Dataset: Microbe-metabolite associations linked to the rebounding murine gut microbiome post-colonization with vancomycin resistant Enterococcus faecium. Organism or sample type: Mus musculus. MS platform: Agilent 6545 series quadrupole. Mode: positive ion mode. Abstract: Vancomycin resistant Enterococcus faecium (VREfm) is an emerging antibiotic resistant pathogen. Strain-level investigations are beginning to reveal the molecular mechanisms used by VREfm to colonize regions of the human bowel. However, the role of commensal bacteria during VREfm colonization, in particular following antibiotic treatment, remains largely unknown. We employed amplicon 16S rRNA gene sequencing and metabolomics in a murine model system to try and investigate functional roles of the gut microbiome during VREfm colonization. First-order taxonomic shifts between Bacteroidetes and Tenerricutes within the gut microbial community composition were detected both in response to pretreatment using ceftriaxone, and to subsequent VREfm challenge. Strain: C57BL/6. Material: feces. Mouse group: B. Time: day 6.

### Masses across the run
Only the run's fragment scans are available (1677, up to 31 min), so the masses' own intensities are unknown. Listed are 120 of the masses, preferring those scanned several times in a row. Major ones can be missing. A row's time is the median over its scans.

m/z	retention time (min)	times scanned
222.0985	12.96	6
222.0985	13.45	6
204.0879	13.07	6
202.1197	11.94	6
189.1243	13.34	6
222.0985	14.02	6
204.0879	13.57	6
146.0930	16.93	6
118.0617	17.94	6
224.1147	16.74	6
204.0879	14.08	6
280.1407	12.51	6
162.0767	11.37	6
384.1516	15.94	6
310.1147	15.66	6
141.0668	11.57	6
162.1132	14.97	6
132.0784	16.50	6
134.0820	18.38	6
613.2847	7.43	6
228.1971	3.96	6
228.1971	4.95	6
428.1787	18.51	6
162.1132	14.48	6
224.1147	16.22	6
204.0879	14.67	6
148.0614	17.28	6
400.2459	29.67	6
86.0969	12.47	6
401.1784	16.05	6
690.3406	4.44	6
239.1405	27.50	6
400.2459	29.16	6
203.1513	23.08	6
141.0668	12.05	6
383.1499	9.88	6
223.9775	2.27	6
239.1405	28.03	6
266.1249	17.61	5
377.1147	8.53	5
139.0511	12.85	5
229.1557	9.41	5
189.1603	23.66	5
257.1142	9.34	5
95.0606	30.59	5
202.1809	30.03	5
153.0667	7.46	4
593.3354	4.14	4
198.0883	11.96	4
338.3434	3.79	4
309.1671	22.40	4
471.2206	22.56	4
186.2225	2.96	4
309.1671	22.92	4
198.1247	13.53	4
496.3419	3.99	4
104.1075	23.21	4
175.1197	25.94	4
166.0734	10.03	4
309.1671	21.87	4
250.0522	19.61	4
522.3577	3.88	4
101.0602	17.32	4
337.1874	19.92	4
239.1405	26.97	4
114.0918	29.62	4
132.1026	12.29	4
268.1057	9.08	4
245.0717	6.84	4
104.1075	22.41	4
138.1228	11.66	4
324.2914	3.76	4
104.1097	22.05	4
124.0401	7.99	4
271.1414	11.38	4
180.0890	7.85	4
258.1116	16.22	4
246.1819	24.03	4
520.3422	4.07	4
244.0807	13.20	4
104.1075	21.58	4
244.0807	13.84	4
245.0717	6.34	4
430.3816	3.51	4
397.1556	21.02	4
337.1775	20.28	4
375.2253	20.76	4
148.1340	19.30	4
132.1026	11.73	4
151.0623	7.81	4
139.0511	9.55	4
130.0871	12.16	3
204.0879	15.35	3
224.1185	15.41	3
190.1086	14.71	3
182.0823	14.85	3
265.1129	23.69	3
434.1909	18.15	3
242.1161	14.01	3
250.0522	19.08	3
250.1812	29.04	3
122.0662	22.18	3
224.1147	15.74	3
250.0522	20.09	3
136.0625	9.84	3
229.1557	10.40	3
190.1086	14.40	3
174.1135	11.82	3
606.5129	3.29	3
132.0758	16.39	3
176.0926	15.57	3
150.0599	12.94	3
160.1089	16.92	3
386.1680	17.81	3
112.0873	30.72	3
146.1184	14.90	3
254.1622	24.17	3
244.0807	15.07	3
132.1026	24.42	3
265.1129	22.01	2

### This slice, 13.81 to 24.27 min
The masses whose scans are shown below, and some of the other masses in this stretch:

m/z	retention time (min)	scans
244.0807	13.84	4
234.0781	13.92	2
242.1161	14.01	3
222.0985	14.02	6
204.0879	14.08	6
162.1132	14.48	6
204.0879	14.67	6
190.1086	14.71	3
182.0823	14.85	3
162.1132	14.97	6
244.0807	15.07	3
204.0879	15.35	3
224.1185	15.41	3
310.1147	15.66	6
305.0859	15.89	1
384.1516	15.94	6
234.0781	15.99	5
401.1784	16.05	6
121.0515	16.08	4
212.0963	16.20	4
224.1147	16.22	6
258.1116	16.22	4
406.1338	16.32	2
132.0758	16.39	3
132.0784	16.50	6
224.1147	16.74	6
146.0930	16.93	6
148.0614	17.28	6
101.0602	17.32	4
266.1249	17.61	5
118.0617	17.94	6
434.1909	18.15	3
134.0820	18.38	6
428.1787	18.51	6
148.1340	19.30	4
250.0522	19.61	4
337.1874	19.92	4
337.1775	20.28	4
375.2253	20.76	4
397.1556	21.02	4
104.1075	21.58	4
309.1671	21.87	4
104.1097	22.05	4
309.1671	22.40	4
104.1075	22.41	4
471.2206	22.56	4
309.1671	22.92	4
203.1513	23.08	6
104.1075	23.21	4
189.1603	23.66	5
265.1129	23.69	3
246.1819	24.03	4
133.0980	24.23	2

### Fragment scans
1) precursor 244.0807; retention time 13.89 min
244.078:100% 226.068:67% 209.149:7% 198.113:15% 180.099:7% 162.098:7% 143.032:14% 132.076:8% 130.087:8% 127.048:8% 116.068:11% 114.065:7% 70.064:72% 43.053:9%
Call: [M+Na]+ of C8H15NO6; a weak lead is N-acetylglucosamine, CC(=O)NC1C(O)OC(CO)C(O)C1O or something close to it. Likely class: Organooxygen compounds. Another ion of the same compound would help confirm this.
Assigned peaks: m/z 244.078 C8H15NNaO6+ precursor; m/z 226.068 C8H13NNaO5+ (H2O lost); m/z 143.032 C4H8NaO4+; m/z 70.064 C4H8N+

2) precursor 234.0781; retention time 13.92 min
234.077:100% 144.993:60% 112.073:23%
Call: Ion C7H17NNaO4S+, likely [M+Na]+ of C7H17NO4S; structure open. Likely class: Organic sulfonic acids and derivatives.
Chance of each structure for C7H17NO4S [M+Na]+: C[N+](C)(CCO)CCCS(=O)(=O)[O-], p=50%; not listed, p=50%
Assigned peaks: m/z 234.077 C7H17NNaO4S+ precursor; m/z 144.993 C3H6NaO3S+ (C4H11NO lost); m/z 112.073 C4H11NNaO+

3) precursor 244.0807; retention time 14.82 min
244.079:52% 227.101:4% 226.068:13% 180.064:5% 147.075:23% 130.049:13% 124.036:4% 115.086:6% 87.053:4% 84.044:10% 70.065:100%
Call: Neutral losses: H2O to 226.068. Fragments with one fitting formula: 130.049 C5H8NO3+, 84.044 C4H6NO+, 70.065 C4H8N+. Often a marker: 70.065 (proline immonium); isomers are possible. Ranked ion formulas (unconfirmed): C8H15NNaO6+, score 0.28; C14H14NOS+, score 0.13. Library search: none.

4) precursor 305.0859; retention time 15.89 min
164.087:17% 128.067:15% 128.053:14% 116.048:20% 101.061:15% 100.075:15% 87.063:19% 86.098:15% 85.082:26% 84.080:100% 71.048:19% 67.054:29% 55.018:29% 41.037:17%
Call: Fragments with one fitting formula: 84.080 C5H10N+, 67.054 C5H7+. Often a marker: 84.080 (lysine or pipecolate immonium); isomers are possible. Formula: undetermined. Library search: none.

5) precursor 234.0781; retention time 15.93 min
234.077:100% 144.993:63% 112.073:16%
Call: Ion C7H17NNaO4S+, likely [M+Na]+ of C7H17NO4S; structure open. Likely class: Organic sulfonic acids and derivatives.
Chance of each structure for C7H17NO4S [M+Na]+: C[N+](C)(CCO)CCCS(=O)(=O)[O-], p=54%; not listed, p=46%
Assigned peaks: m/z 234.077 C7H17NNaO4S+ precursor; m/z 144.993 C3H6NaO3S+ (C4H11NO lost); m/z 112.073 C4H11NNaO+

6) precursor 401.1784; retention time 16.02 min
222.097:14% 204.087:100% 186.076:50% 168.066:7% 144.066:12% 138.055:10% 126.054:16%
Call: [M+NH4]+ of C14H25NO11; probably Glycan Lacto-N-biose, CC(=O)NC1C(O)OC(CO)C(O)C1OC1OC(CO)C(O)C(O)C1O or a near isomer. Likely class: Organooxygen compounds.
Chance of each structure for C14H25NO11 [M+NH4]+: Glycan Lacto-N-biose, CC(=O)NC1C(O)OC(CO)C(O)C1OC1OC(CO)C(O)C(O)C1O, p=48%; Gal.beta.1-4GlcNAc, CC(=O)NC1C(O)OC(CO)C(OC2OC(CO)C(O)C(O)C2O)C1O, p=7%; CC(=O)NC(C=O)C(OC1OC(CO)C(O)C(O)C1O)C(O)C(O)CO, p=7%; CC(=O)NC1C(O)C(CO)OC(OC2(CO)OC(CO)C(O)C2O)C1O, p=5%; beta-GalNAc-(1->4)-Gal, CC(=O)NC1C(OC2C(CO)OC(O)C(O)C2O)OC(CO)C(O)C1O, p=5%; not listed, p=28%
Assigned peaks: m/z 222.097 C8H16NO6+; m/z 204.087 C8H14NO5+; m/z 186.076 C8H12NO4+; m/z 168.066 C8H10NO3+; m/z 144.066 C6H10NO3+; m/z 138.055 C7H8NO2+; m/z 126.054 C6H8NO2+

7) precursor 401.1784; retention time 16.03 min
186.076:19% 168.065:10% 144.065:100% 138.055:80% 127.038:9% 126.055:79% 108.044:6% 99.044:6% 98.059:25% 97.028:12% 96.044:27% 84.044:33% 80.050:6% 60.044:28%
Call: [M+NH4]+ of C14H25NO11; probably Glycan Lacto-N-biose, CC(=O)NC1C(O)OC(CO)C(O)C1OC1OC(CO)C(O)C(O)C1O or a near isomer.
Chance of each structure for C14H25NO11 [M+NH4]+: Glycan Lacto-N-biose, CC(=O)NC1C(O)OC(CO)C(O)C1OC1OC(CO)C(O)C(O)C1O, p=34%; CC(=O)NC1C(O)C(CO)OC(OC2C(CO)OC(O)C(O)C2O)C1O, p=7%; CC(=O)NC(C=O)C(OC1OC(CO)C(O)C(O)C1O)C(O)C(O)CO, p=7%; CC(=O)NC1C(O)C(CO)OC(OC2(CO)OC(CO)C(O)C2O)C1O, p=4%; GlcNAcbeta1-3Galbeta, CC(=O)NC1C(OC2C(O)C(O)OC(CO)C2O)OC(CO)C(O)C1O, p=4%; not listed, p=44%
Assigned peaks: m/z 186.076 C8H12NO4+; m/z 168.065 C8H10NO3+; m/z 144.065 C6H10NO3+; m/z 138.055 C7H8NO2+; m/z 127.038 C6H7O3+; m/z 126.055 C6H8NO2+; m/z 108.044 C6H6NO+; m/z 99.044 C5H7O2+; m/z 98.059 C5H8NO+; m/z 97.028 C5H5O2+; m/z 96.044 C5H6NO+; m/z 84.044 C4H6NO+; m/z 80.050 C5H6N+; m/z 60.044 C2H6NO+

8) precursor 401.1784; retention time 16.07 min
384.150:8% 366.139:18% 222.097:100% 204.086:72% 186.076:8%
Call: [M+NH4]+ of C14H25NO11; a weak lead is Glycan Lacto-N-biose, CC(=O)NC1C(O)OC(CO)C(O)C1OC1OC(CO)C(O)C(O)C1O or something close to it.
Chance of each structure for C14H25NO11 [M+NH4]+: Glycan Lacto-N-biose, CC(=O)NC1C(O)OC(CO)C(O)C1OC1OC(CO)C(O)C(O)C1O, p=48%; PNALA, CC(=O)NC(C=O)C(O)C(OC1OC(CO)C(O)C(O)C1O)C(O)CO, p=13%; Gal.beta.1-4GlcNAc, CC(=O)NC1C(O)OC(CO)C(OC2OC(CO)C(O)C(O)C2O)C1O, p=6%; CC(=O)NC(C=O)C(OC1OC(CO)C(O)C(O)C1O)C(O)C(O)CO, p=5%; CC(=O)NC1C(CO)OC(O)C(O)C1OC1OC(CO)C(O)C(O)C1O, p=3%; not listed, p=25%
Assigned peaks: m/z 384.150 C14H26NO11+ (NH3 lost); m/z 366.139 C14H24NO10+ (H2O + NH3 lost); m/z 222.097 C8H16NO6+; m/z 204.086 C8H14NO5+; m/z 186.076 C8H12NO4+

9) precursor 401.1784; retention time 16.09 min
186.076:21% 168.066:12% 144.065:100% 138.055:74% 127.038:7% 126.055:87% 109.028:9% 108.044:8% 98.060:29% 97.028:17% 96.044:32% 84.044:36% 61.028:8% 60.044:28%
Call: [M+NH4]+ of C14H25NO11; probably Glycan Lacto-N-biose, CC(=O)NC1C(O)OC(CO)C(O)C1OC1OC(CO)C(O)C(O)C1O or a near isomer.
Chance of each structure for C14H25NO11 [M+NH4]+: Glycan Lacto-N-biose, CC(=O)NC1C(O)OC(CO)C(O)C1OC1OC(CO)C(O)C(O)C1O, p=34%; CC(=O)NC1C(O)C(CO)OC(OC2C(CO)OC(O)C(O)C2O)C1O, p=7%; CC(=O)NC(C=O)C(OC1OC(CO)C(O)C(O)C1O)C(O)C(O)CO, p=7%; CC(=O)NC1C(O)C(CO)OC(OC2(CO)OC(CO)C(O)C2O)C1O, p=4%; GlcNAcbeta1-3Galbeta, CC(=O)NC1C(OC2C(O)C(O)OC(CO)C2O)OC(CO)C(O)C1O, p=4%; not listed, p=44%
Assigned peaks: m/z 186.076 C8H12NO4+; m/z 168.066 C8H10NO3+; m/z 144.065 C6H10NO3+; m/z 138.055 C7H8NO2+; m/z 127.038 C6H7O3+; m/z 126.055 C6H8NO2+; m/z 109.028 C6H5O2+; m/z 108.044 C6H6NO+; m/z 98.060 C5H8NO+; m/z 97.028 C5H5O2+; m/z 96.044 C5H6NO+; m/z 84.044 C4H6NO+; m/z 61.028 C2H5O2+; m/z 60.044 C2H6NO+

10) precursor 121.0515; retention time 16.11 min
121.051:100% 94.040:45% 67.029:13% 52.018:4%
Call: Likely Purine, c1ncc2nc[nH]c2n1 (C5H4N4, [M+H]+).
Chance of each structure for C5H4N4 [M+H]+: Purine, c1ncc2nc[nH]c2n1, p=86%; not listed, p=14%
Assigned peaks: m/z 121.051 C5H5N4+ precursor; m/z 94.040 C4H4N3+ (HCN lost); m/z 67.029 C3H3N2+ (C2H2N2 lost); m/z 52.018 C3H2N+ (C2H3N3 lost)

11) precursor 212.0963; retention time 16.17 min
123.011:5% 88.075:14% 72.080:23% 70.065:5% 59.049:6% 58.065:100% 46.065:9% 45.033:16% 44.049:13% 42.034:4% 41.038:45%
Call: Likely C[N+](C)(CCO)CCCS(=O)(=O)[O-] (C7H18NO4S, [M]+). Likely class: Organic sulfonic acids and derivatives.
Chance of each structure for C7H17NO4S [M]+: C[N+](C)(CCO)CCCS(=O)(=O)[O-], p=81%; not listed, p=19%
Assigned peaks: m/z 123.011 C3H7O3S+ (C4H11NO lost); m/z 88.075 C4H10NO+; m/z 72.080 C4H10N+; m/z 70.065 C4H8N+; m/z 59.049 C3H7O+; m/z 58.065 C3H8N+ dimethyliminium; m/z 46.065 C2H8N+; m/z 45.033 C2H5O+; m/z 44.049 C2H6N+; m/z 42.034 C2H4N+; m/z 41.038 C3H5+

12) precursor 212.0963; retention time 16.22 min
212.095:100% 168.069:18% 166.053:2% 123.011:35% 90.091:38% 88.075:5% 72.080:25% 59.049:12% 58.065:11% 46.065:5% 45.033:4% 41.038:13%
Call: Composition C7H18NO4S+; not identified further. Likely class: Organic sulfonic acids and derivatives.
Assigned peaks: m/z 212.095 C7H18NO4S+ precursor; m/z 168.069 C5H14NO3S+ (C2H4O lost); m/z 166.053 C5H12NO3S+ (C2H6O lost); m/z 123.011 C3H7O3S+ (C4H11NO lost); m/z 90.091 C4H12NO+; m/z 88.075 C4H10NO+; m/z 72.080 C4H10N+; m/z 59.049 C3H7O+; m/z 58.065 C3H8N+; m/z 46.065 C2H8N+; m/z 45.033 C2H5O+; m/z 41.038 C3H5+

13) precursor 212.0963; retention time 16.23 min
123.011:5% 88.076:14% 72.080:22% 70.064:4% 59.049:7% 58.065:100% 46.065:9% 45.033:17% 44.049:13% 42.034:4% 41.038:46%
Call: Likely C[N+](C)(CCO)CCCS(=O)(=O)[O-] (C7H18NO4S, [M]+). Likely class: Organic sulfonic acids and derivatives.
Chance of each structure for C7H17NO4S [M]+: C[N+](C)(CCO)CCCS(=O)(=O)[O-], p=81%; not listed, p=19%
Assigned peaks: m/z 123.011 C3H7O3S+ (C4H11NO lost); m/z 88.076 C4H10NO+; m/z 72.080 C4H10N+; m/z 70.064 C4H8N+; m/z 59.049 C3H7O+; m/z 58.065 C3H8N+ dimethyliminium; m/z 46.065 C2H8N+; m/z 45.033 C2H5O+; m/z 44.049 C2H6N+; m/z 42.034 C2H4N+; m/z 41.038 C3H5+

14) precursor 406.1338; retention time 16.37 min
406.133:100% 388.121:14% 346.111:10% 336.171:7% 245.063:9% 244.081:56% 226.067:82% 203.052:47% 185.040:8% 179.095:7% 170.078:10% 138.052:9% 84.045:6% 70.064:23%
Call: Ion C14H25NNaO11+, likely [M+Na]+ of C14H25NO11; structure open. Likely class: Organooxygen compounds.
Chance of each structure for C14H25NO11 [M+Na]+: CC(=O)NC1C(CO)OC(O)C(O)C1OC1OC(CO)C(O)C(O)C1O, p=15%; Glycan Lacto-N-biose, CC(=O)NC1C(O)OC(CO)C(O)C1OC1OC(CO)C(O)C(O)C1O, p=12%; beta-GalNAc-(1->4)-Gal, CC(=O)NC1C(OC2C(CO)OC(O)C(O)C2O)OC(CO)C(O)C1O, p=7%; Gal.beta.1-4GlcNAc, CC(=O)NC1C(O)OC(CO)C(OC2OC(CO)C(O)C(O)C2O)C1O, p=7%; beta-Galp-(1->6)-GlcNAcp, CC(=O)NC1C(O)OC(COC2OC(CO)C(O)C(O)C2O)C(O)C1O, p=5%; not listed, p=54%
Assigned peaks: m/z 406.133 C14H25NNaO11+ precursor; m/z 388.121 C14H23NNaO10+ (H2O lost); m/z 346.111 C12H21NNaO9+ (C2H4O2 lost); m/z 245.063 C8H14NaO7+; m/z 244.081 C10H14NO6+; m/z 203.052 C6H12NaO6+; m/z 170.078 C6H13NNaO3+; m/z 138.052 C5H9NNaO2+; m/z 84.045 C4H6NO+

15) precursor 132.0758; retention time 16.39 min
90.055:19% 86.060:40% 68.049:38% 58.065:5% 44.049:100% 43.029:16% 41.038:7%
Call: Fragments with one fitting formula: 90.055 C3H8NO2+, 86.060 C4H8NO+, 44.049 C2H6N+. Formula: undetermined. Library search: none.

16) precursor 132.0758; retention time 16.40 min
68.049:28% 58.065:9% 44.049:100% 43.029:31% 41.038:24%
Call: Fragments with one fitting formula: 58.065 C3H8N+, 44.049 C2H6N+. Formula: undetermined. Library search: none.

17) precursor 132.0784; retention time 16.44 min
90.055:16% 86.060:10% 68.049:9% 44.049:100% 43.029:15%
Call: Fragments with one fitting formula: 90.055 C3H8NO2+, 86.060 C4H8NO+, 68.049 C4H6N+, 44.049 C2H6N+. Formula: undetermined. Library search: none.

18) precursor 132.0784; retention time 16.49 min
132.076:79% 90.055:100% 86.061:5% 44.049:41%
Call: Fragments with one fitting formula: 90.055 C3H8NO2+, 44.049 C2H6N+. Formula: undetermined. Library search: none.

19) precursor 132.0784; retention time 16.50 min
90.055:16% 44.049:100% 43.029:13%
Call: Fragments with one fitting formula: 90.055 C3H8NO2+, 44.049 C2H6N+. Formula: undetermined. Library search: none.

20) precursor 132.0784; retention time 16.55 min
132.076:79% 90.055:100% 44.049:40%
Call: Fragments with one fitting formula: 90.055 C3H8NO2+, 44.049 C2H6N+. Formula: undetermined. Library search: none.

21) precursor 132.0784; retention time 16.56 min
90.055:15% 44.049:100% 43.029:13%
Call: Fragments with one fitting formula: 90.055 C3H8NO2+, 44.049 C2H6N+. Formula: undetermined. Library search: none.

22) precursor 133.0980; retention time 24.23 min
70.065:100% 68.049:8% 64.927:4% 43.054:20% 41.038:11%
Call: Ion C5H13N2O2+, likely [M+H]+ of C5H12N2O2; structure open.
Chance of each structure for C5H12N2O2 [M+H]+: Ornithine, NCCCC(N)C(=O)O, p=11%; not listed, p=89%
Assigned peaks: m/z 70.065 C4H8N+ (CH5NO2 lost); m/z 68.049 C4H6N+; m/z 43.054 C3H7+ (C2H6N2O2 lost)

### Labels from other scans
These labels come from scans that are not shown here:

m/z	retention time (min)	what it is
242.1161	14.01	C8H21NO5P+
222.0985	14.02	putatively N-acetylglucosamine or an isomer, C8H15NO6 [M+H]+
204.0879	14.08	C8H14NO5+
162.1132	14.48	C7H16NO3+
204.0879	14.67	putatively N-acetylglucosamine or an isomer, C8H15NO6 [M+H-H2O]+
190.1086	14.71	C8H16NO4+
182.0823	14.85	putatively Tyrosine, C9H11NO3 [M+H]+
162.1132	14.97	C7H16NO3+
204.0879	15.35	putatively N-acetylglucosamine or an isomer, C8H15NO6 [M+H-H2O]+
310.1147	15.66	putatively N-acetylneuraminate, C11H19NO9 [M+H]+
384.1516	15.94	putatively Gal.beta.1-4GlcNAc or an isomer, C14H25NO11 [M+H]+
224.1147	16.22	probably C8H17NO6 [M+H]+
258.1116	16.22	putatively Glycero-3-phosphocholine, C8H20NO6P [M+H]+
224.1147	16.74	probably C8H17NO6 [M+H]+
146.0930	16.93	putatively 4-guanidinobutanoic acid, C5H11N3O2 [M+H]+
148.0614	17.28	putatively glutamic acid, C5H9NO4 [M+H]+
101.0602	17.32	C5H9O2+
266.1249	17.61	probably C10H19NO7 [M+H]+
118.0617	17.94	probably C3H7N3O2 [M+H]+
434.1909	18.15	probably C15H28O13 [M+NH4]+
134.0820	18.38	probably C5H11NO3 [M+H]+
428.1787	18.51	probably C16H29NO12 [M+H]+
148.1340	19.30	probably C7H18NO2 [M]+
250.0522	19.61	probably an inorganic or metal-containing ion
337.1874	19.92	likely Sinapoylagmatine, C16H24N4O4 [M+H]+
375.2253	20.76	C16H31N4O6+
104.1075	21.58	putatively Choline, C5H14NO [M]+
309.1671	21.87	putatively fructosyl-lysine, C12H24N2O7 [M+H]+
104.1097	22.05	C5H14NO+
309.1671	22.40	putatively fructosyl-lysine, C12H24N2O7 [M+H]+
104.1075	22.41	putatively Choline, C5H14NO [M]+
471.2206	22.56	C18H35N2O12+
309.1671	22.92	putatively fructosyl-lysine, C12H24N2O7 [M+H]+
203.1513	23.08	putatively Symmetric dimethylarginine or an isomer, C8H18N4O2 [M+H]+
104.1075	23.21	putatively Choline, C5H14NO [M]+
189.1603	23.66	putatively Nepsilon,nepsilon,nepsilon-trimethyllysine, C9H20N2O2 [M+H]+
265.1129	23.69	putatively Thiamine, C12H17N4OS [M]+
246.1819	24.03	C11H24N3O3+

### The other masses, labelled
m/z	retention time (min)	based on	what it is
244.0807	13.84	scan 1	tentatively N-acetylglucosamine or an isomer, C8H15NO6 [M+Na]+
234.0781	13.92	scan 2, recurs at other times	probably C7H17NO4S [M+Na]+ (perhaps background, or a peak's tail)
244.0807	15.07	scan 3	unlabelled
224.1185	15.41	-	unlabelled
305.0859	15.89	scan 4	unlabelled
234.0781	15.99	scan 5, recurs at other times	probably C7H17NO4S [M+Na]+ (perhaps background, or a peak's tail)
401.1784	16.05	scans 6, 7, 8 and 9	likely Glycan Lacto-N-biose or an isomer, C14H25NO11 [M+NH4]+
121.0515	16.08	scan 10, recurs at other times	likely Purine, C5H4N4 [M+H]+ (perhaps background, or a peak's tail)
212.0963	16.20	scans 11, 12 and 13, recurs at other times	likely C[N+](C)(CCO)CCCS(=O)(=O)[O-], C7H18NO4S [M]+, usually a lab contaminant (perhaps background, or a peak's tail)
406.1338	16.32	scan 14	probably C14H25NO11 [M+Na]+
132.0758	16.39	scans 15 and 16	unlabelled
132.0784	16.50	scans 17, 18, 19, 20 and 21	unlabelled
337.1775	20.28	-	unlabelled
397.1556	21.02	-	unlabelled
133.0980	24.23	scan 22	probably C5H12N2O2 [M+H]+